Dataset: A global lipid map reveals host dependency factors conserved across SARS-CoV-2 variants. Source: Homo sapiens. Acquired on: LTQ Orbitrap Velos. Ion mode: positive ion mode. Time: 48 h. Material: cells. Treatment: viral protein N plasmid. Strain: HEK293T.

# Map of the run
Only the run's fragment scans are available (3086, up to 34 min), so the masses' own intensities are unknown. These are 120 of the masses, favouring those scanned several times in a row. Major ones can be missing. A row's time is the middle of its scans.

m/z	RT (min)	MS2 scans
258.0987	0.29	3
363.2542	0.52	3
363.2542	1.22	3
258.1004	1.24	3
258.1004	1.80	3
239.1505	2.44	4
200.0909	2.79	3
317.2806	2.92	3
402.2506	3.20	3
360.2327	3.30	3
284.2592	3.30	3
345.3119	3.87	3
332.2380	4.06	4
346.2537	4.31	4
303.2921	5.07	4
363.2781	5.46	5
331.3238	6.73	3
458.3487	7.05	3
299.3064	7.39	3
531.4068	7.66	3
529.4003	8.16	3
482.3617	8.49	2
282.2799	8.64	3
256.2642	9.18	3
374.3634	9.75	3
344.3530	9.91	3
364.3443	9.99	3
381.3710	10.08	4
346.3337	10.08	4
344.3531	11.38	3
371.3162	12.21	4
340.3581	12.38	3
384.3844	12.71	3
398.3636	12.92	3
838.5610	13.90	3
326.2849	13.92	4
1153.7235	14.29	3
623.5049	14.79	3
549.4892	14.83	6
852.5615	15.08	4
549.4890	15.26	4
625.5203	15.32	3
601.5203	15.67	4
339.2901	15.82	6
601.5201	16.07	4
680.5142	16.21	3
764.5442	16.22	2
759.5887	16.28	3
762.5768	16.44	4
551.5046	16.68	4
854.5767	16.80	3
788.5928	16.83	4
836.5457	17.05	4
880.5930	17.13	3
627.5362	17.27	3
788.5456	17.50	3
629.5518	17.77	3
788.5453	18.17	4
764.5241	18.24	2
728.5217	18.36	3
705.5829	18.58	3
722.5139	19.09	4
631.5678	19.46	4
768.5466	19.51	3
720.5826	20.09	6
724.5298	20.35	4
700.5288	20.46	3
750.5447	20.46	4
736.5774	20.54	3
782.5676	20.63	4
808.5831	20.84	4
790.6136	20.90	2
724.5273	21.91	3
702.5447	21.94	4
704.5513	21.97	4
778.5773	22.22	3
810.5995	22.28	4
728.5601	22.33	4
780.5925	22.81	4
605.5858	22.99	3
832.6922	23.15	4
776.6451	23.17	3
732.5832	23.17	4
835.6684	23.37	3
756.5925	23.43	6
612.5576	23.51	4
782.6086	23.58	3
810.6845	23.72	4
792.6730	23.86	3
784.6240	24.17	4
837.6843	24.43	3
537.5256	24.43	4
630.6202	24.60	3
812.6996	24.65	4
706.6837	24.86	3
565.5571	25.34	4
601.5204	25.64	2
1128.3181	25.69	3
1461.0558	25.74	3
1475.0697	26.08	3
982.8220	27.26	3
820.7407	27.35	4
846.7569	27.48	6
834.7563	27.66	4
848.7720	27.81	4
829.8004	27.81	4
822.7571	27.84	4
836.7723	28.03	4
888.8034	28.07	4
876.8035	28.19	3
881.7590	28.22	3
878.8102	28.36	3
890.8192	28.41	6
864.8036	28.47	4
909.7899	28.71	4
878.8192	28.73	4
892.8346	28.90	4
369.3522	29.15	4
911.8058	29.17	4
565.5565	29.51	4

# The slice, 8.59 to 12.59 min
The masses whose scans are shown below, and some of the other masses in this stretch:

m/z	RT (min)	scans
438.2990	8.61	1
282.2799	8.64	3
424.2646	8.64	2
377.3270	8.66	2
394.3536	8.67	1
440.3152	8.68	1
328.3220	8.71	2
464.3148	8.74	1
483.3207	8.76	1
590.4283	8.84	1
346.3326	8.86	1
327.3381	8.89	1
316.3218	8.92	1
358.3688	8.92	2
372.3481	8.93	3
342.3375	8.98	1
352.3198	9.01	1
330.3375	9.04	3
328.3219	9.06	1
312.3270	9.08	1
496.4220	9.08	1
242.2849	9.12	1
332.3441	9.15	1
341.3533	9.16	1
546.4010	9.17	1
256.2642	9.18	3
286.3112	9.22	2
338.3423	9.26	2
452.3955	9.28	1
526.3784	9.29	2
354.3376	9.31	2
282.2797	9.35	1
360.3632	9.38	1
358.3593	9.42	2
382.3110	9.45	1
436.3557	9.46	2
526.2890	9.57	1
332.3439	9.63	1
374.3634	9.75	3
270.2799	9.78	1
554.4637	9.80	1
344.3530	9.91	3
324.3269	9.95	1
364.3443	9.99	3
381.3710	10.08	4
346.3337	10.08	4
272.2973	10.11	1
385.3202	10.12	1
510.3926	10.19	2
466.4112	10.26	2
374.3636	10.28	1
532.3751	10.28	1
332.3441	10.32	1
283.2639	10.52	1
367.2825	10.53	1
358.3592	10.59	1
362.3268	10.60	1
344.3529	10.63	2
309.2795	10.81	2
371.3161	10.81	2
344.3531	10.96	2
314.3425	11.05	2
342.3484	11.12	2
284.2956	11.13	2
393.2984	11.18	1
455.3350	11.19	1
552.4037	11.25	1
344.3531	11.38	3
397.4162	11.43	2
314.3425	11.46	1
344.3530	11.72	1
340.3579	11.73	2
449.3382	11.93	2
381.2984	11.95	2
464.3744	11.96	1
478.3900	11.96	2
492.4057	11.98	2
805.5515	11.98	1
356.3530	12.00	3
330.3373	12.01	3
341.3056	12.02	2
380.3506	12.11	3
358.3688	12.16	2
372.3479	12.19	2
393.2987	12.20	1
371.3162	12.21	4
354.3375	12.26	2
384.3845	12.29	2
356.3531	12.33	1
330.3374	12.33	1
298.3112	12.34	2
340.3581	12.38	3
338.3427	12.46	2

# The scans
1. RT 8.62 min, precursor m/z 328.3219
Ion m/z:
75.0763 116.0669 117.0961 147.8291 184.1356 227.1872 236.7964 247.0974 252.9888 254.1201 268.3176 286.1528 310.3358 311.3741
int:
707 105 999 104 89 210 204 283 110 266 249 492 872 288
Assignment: Tentative composition C20H42NO2+. Much of the strong signal is not assigned to this ion.

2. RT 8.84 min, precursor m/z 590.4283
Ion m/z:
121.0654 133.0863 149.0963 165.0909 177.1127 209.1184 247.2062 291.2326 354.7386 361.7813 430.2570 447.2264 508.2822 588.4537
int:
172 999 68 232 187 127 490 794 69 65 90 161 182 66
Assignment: Tentatively CCCCCCCCCc1ccc(OCCOCCOCCOCCOCCOCCOCCOCCO)cc1 or a related isomer (C31H56O9, [M+NH4]+). Estimated probability 0.52.
Chance of each structure for C31H56O9 [M+NH4]+: CCCCCCCCCc1ccc(OCCOCCOCCOCCOCCOCCOCCOCCO)cc1 (0.33); CCC(C)CCC(CC)c1ccc(OCCOCCOCCOCCOCCOCCOCCOCCO)cc1 (0.04); CCCCCCC(C)(C)c1ccc(OCCOCCOCCOCCOCCOCCOCCOCCO)cc1 (0.04); CCCCC(CCCC)c1ccc(OCCOCCOCCOCCOCCOCCOCCOCCO)cc1 (0.03); none of these (0.56)
Peak assignments: m/z 291.2326 C19H31O2+; m/z 247.2062 C17H27O+; m/z 209.1184 C12H17O3+; m/z 165.0909 C10H13O2+; m/z 149.0963 C10H13O+; m/z 121.0654 C8H9O+

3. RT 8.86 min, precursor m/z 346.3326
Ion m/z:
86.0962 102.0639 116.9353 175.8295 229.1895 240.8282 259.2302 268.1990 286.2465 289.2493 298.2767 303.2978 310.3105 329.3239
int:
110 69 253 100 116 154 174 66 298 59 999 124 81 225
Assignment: Tentative composition C20H44NO3+. Much of the strong signal is not assigned to this ion.

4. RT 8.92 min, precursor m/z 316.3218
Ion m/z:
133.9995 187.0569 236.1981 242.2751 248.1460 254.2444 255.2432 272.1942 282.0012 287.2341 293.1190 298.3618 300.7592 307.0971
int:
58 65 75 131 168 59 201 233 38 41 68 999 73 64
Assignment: Tentative composition C19H42NO2+. Much of the strong signal is not assigned to this ion.

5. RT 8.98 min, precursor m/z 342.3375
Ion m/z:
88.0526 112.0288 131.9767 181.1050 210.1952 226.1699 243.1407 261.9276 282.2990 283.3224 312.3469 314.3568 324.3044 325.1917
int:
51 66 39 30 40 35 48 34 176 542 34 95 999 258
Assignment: Composition C21H44NO2+; not identified further. Estimated probability 0.92.

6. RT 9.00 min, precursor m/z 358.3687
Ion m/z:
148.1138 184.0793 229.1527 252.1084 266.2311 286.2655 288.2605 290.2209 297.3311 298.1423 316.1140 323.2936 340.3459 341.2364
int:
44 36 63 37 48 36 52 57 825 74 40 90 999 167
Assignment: Tentative composition C22H48NO2+.

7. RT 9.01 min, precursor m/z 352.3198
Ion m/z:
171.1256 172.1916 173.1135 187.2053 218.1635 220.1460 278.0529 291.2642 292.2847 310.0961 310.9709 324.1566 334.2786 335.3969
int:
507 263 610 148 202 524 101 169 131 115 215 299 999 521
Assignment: Tentative composition C20H43NNaO2+. Another ion of the same compound would help confirm this. Much of the strong signal is not assigned to this ion.

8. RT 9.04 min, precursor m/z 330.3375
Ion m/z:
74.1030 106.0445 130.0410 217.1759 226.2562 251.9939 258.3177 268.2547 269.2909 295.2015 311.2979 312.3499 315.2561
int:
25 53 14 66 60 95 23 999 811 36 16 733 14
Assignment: Tentative composition C20H44NO2+. Much of the strong signal is not assigned to this ion.

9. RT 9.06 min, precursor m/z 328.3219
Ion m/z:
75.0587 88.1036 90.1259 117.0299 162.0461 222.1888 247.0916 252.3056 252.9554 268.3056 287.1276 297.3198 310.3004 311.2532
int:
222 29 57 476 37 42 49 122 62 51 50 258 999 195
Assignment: Tentative composition C20H42NO2+. Much of the strong signal is not assigned to this ion.

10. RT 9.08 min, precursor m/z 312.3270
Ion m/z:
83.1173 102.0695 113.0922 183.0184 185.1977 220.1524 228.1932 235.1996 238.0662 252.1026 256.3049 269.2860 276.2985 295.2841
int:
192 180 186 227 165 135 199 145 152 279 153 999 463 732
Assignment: Tentative composition C20H42NO+. Much of the strong signal is not assigned to this ion.

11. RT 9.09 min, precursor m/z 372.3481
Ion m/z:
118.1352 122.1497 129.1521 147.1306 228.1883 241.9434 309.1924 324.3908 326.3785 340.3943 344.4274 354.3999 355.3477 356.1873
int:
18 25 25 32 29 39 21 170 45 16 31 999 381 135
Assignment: Tentative composition C22H46NO3+. Much of the strong signal is not assigned to this ion.

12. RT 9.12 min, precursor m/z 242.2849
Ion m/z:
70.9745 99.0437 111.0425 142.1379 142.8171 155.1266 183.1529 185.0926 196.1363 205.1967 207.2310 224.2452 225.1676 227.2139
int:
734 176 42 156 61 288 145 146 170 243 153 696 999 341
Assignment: Composition C16H36N+; not identified further. Much of the strong signal is not assigned to this ion.

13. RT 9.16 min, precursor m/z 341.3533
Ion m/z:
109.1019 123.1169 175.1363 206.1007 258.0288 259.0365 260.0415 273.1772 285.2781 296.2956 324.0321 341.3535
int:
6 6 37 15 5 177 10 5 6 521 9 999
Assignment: Tentatively N-[3-(dimethylamino)propyl]hexadecanamide, CCCCCCCCCCCCCCCC(=O)NCCCN(C)C or a related isomer (C21H44N2O, [M+H]+). Estimated probability 0.52. Class: Fatty Acyls.
Peak assignments: m/z 341.3535 C21H45N2O+ (precursor); m/z 296.2956 C19H38NO+ (loss of C2H7N)

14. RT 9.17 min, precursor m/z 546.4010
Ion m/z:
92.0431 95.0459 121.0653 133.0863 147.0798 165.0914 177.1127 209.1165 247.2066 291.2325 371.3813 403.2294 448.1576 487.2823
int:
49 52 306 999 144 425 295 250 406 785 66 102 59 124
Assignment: Tentatively CCCCCCCCCc1ccc(OCCOCCOCCOCCOCCOCCOCCO)cc1 or a related isomer (C29H52O8, [M+NH4]+). Estimated probability 0.51.
Chance of each structure for C29H52O8 [M+NH4]+: CCCCCCCCCc1ccc(OCCOCCOCCOCCOCCOCCOCCO)cc1 (0.21); CCCCCCC(C)(C)c1ccc(OCCOCCOCCOCCOCCOCCOCCO)cc1 (0.17); none of these (0.62)
Peak assignments: m/z 291.2325 C19H31O2+; m/z 247.2066 C17H27O+; m/z 165.0914 C10H13O2+; m/z 121.0653 C8H9O+

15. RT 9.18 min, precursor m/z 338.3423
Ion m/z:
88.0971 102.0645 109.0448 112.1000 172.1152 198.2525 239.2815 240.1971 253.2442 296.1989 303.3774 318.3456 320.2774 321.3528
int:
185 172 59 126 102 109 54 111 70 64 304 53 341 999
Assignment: Tentative composition C22H44NO+. This scan alone may not settle the call. Much of the strong signal is not assigned to this ion.

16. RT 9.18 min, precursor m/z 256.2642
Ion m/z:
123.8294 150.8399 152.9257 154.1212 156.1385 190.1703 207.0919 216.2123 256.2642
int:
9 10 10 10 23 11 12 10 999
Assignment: Ion C16H34NO+, likely [M+H]+ of C16H33NO; structure open.

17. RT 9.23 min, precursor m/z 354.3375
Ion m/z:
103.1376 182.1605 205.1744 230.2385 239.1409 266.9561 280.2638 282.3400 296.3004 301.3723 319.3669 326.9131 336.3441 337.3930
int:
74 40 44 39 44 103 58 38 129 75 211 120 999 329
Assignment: Tentative composition C22H44NO2+. This scan alone may not settle the call. Much of the strong signal is not assigned to this ion.

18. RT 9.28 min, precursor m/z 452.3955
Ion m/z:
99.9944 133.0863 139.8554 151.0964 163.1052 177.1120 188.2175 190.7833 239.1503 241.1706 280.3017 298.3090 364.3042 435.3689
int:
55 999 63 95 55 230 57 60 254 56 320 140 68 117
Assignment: Tentatively CCCCCCCCCCCCCCOCCOCCOCCOCCOCCO or a related isomer (C24H50O6, [M+NH4]+). Estimated probability 0.68. Class: Organooxygen compounds.
Peak assignments: m/z 435.3689 C24H51O6+ (loss of NH3); m/z 239.1503 C10H23O6+; m/z 151.0964 C6H15O4+

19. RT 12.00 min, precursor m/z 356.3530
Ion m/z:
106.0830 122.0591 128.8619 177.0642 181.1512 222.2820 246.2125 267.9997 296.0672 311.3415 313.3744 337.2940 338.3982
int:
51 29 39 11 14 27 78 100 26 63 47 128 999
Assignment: Composition C22H46NO2+; not identified further. Much of the strong signal is not assigned to this ion.

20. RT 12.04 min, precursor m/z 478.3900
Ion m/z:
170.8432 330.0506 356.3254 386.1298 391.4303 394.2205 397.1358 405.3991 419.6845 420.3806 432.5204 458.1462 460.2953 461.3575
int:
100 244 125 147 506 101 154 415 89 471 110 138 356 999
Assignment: Tentative composition C29H52NO4+.

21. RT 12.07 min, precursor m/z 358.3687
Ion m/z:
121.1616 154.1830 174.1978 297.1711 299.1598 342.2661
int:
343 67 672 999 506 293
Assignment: Tentative composition C22H48NO2+. Much of the strong signal is not assigned to this ion.

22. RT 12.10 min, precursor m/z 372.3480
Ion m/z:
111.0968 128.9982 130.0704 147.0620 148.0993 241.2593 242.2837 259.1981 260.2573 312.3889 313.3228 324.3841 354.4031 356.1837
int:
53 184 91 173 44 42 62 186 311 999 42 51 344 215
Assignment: Tentative composition C22H46NO3+. Much of the strong signal is not assigned to this ion.

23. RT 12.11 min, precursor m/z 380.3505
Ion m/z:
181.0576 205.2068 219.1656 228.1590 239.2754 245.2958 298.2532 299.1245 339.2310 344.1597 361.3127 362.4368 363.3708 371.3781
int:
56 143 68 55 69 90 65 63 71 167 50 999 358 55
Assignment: Tentative composition C22H47NNaO2+. Another ion of the same compound would help confirm this. Much of the strong signal is not assigned to this ion.

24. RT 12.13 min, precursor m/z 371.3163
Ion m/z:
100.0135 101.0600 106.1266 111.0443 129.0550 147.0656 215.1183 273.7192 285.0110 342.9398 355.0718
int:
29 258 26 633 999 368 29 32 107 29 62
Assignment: Likely Di(2-ethylhexyl) adipate, CCCCC(CC)COC(=O)CCCCC(=O)OCC(CC)CCCC (C22H42O4, [M+H]+). Estimated probability 0.76. Class: Fatty Acyls.
Chance of each structure for C22H42O4 [M+H]+: Di(2-ethylhexyl) adipate, CCCCC(CC)COC(=O)CCCCC(=O)OCC(CC)CCCC (0.76); Dioctyl adipate, CCCCCCCCOC(=O)CCCCC(=O)OCCCCCCCC (0.07); none of these (0.17)
Peak assignments: m/z 147.0656 C6H11O4+; m/z 129.0550 C6H9O3+; m/z 111.0443 C6H7O2+; m/z 101.0600 C5H9O2+

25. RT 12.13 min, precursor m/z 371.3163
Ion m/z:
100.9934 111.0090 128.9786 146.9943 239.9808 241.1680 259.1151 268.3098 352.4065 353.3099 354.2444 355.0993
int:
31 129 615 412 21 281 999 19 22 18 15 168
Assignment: Composition C22H43O4+; not identified further. This scan alone may not settle the call. Much of the strong signal is not assigned to this ion.

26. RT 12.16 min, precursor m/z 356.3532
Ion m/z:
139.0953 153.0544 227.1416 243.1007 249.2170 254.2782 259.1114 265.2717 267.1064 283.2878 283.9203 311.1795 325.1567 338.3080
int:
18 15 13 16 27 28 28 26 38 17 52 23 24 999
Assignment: Tentative composition C22H46NO2+. Much of the strong signal is not assigned to this ion.

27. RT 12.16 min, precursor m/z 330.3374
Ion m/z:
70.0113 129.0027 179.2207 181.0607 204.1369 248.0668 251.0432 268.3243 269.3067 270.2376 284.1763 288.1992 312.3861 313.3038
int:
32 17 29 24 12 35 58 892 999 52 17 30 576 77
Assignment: Tentative composition C20H44NO2+. Much of the strong signal is not assigned to this ion.

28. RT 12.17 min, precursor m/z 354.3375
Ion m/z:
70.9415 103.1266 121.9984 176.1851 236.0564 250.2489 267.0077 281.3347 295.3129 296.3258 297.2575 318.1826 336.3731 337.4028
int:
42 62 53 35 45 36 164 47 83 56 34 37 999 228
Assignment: Tentative composition C22H44NO2+. Much of the strong signal is not assigned to this ion.

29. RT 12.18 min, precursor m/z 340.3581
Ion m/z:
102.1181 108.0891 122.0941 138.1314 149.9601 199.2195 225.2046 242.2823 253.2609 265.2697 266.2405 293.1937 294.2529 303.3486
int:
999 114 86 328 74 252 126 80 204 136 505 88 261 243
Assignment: Tentative composition C22H46NO+. This scan alone may not settle the call. Much of the strong signal is not assigned to this ion.

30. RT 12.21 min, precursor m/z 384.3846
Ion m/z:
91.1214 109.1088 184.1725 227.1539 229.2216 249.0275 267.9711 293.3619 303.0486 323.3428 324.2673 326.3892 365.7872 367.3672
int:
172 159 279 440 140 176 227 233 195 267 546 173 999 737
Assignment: Tentative composition C24H50NO2+. Much of the strong signal is not assigned to this ion.

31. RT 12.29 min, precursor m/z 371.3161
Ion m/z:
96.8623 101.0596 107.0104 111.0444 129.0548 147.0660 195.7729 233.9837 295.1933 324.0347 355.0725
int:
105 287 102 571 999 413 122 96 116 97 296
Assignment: Likely Di(2-ethylhexyl) adipate, CCCCC(CC)COC(=O)CCCCC(=O)OCC(CC)CCCC (C22H42O4, [M+H]+). Estimated probability 0.73.
Chance of each structure for C22H42O4 [M+H]+: Di(2-ethylhexyl) adipate, CCCCC(CC)COC(=O)CCCCC(=O)OCC(CC)CCCC (0.73); Dioctyl adipate, CCCCCCCCOC(=O)CCCCC(=O)OCCCCCCCC (0.07); none of these (0.20)
Peak assignments: m/z 147.0660 C6H11O4+; m/z 129.0548 C6H9O3+; m/z 111.0444 C6H7O2+; m/z 101.0596 C5H9O2+

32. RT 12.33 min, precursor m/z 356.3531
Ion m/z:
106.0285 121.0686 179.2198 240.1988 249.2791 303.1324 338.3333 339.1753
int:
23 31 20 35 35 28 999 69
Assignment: Composition C22H46NO2+; not identified further. Much of the strong signal is not assigned to this ion.

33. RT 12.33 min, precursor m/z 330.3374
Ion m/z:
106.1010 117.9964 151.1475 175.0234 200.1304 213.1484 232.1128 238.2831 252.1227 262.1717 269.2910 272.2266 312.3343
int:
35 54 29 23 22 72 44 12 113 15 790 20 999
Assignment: Tentative composition C20H44NO2+. Much of the strong signal is not assigned to this ion.

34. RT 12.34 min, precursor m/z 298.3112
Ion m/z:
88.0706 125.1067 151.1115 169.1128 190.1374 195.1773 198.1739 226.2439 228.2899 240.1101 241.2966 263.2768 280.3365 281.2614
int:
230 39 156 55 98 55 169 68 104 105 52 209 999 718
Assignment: Composition C19H40NO+; not identified further. Much of the strong signal is not assigned to this ion.

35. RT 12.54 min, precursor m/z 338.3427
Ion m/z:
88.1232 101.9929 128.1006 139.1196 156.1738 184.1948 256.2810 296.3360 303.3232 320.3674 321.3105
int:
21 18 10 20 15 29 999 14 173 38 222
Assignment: Tentative composition C22H44NO+. This scan alone may not settle the call. Much of the strong signal is not assigned to this ion.

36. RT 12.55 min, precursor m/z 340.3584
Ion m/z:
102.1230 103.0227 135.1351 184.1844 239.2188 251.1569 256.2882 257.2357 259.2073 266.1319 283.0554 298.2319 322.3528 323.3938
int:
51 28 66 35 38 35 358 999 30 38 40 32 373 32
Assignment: Tentative composition C22H46NO+. This scan alone may not settle the call. Much of the strong signal is not assigned to this ion.

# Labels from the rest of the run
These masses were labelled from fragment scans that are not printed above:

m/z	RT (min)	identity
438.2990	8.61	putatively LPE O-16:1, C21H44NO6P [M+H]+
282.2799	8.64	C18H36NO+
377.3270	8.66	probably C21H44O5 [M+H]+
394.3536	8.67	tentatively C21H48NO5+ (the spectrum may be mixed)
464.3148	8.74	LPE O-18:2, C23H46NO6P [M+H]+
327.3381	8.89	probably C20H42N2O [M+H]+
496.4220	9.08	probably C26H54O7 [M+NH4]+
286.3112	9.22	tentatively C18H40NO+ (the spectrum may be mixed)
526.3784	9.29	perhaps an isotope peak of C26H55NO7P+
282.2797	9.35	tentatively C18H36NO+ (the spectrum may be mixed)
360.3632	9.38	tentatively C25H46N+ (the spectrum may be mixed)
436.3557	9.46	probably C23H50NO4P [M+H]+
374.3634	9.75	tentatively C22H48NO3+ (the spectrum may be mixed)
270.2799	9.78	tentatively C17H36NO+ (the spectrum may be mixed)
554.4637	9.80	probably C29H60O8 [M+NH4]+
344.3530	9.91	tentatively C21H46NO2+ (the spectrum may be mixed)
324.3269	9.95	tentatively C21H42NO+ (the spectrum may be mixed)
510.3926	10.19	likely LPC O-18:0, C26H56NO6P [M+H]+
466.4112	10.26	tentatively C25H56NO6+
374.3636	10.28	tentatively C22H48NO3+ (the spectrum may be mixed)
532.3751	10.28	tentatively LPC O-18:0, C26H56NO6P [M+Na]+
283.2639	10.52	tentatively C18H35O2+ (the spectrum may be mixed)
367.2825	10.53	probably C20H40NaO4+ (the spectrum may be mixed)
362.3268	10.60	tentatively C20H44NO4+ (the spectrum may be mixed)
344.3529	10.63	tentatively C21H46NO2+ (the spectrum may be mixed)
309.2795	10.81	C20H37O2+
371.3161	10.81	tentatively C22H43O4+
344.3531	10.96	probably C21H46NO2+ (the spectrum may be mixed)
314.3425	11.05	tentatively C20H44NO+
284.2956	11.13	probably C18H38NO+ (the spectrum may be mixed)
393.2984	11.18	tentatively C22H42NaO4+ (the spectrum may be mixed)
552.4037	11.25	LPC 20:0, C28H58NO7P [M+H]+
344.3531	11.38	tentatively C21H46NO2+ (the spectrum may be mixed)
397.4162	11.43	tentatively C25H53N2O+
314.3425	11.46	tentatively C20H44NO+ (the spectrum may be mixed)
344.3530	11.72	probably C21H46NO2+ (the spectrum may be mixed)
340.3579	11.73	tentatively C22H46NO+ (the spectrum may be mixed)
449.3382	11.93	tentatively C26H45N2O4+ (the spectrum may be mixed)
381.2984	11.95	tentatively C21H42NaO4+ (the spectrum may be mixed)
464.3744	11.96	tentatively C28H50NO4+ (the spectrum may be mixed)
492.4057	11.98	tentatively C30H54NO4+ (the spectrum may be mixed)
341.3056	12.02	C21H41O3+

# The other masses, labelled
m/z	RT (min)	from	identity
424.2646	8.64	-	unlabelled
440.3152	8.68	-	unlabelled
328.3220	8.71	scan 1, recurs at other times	tentatively C20H42NO2+ (the spectrum may be mixed) (perhaps background, or a peak's tail)
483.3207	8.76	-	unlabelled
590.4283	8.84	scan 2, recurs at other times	tentatively CCCCCCCCCc1ccc(OCCOCCOCCOCCOCCOCCOCCOCCO)cc1 or an isomer, C31H56O9 [M+NH4]+, usually a lab contaminant (perhaps background, or a peak's tail)
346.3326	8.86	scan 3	tentatively C20H44NO3+ (the spectrum may be mixed)
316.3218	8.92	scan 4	tentatively C19H42NO2+ (the spectrum may be mixed)
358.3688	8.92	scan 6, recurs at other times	tentatively C22H48NO2+ (perhaps background, or a peak's tail)
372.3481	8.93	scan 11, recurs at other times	tentatively C22H46NO3+ (the spectrum may be mixed) (perhaps background, or a peak's tail)
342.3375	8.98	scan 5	C21H44NO2+
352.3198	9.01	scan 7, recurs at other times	tentatively C20H43NNaO2+ (the spectrum may be mixed) (perhaps background, or a peak's tail)
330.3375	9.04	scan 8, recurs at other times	tentatively C20H44NO2+ (the spectrum may be mixed) (perhaps background, or a peak's tail)
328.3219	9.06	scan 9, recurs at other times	tentatively C20H42NO2+ (the spectrum may be mixed) (perhaps background, or a peak's tail)
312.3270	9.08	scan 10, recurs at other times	tentatively C20H42NO+ (the spectrum may be mixed) (perhaps background, or a peak's tail)
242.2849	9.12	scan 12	probably C16H36N+ (the spectrum may be mixed)
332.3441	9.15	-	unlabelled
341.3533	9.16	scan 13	tentatively N-[3-(dimethylamino)propyl]hexadecanamide or an isomer, C21H44N2O [M+H]+, usually a lab contaminant
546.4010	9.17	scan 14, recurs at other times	tentatively CCCCCCCCCc1ccc(OCCOCCOCCOCCOCCOCCOCCO)cc1 or an isomer, C29H52O8 [M+NH4]+, usually a lab contaminant (perhaps background, or a peak's tail)
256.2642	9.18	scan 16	probably C16H33NO [M+H]+
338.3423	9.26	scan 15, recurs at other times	tentatively C22H44NO+ (the spectrum may be mixed) (perhaps background, or a peak's tail)
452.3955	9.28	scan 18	tentatively CCCCCCCCCCCCCCOCCOCCOCCOCCOCCO or an isomer, C24H50O6 [M+NH4]+, usually a lab contaminant
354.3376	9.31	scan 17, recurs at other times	tentatively C22H44NO2+ (the spectrum may be mixed) (perhaps background, or a peak's tail)
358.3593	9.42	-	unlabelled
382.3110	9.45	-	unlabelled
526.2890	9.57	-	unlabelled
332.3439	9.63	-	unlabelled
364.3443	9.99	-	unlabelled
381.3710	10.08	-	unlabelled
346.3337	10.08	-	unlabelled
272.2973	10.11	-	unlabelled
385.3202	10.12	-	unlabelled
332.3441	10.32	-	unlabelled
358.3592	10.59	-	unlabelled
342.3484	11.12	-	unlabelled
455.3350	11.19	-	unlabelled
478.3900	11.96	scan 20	tentatively C29H52NO4+
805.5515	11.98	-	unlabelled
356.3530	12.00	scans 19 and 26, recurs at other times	probably C22H46NO2+ (the spectrum may be mixed) (perhaps background, or a peak's tail)
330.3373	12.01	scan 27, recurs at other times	tentatively C20H44NO2+ (the spectrum may be mixed) (perhaps background, or a peak's tail)
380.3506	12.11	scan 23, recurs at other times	tentatively C22H47NNaO2+ (the spectrum may be mixed) (perhaps background, or a peak's tail)
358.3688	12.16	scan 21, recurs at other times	tentatively C22H48NO2+ (the spectrum may be mixed) (perhaps background, or a peak's tail)
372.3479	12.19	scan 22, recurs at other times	tentatively C22H46NO3+ (the spectrum may be mixed) (perhaps background, or a peak's tail)
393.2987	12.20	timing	probably [M+Na]+ of the molecule that gives 371.3162 (likely Di(2-ethylhexyl) adipate), usually a lab contaminant
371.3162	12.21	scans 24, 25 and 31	likely Di(2-ethylhexyl) adipate, C22H42O4 [M+H]+, usually a lab contaminant
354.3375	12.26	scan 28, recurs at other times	tentatively C22H44NO2+ (the spectrum may be mixed) (perhaps background, or a peak's tail)
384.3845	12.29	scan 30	tentatively C24H50NO2+ (the spectrum may be mixed)
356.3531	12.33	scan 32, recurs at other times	probably C22H46NO2+ (the spectrum may be mixed) (perhaps background, or a peak's tail)
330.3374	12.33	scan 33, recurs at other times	tentatively C20H44NO2+ (the spectrum may be mixed) (perhaps background, or a peak's tail)
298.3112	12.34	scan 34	probably C19H40NO+ (the spectrum may be mixed)
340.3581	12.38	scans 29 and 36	tentatively C22H46NO+ (the spectrum may be mixed)
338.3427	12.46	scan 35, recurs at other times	tentatively C22H44NO+ (the spectrum may be mixed) (perhaps background, or a peak's tail)

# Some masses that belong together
- At 12.21 min, 2 masses probably come from one molecule, likely Di(2-ethylhexyl) adipate (C22H42O4), usually a lab contaminant: 371.3162 [M+H]+ and 393.2987 [M+Na]+.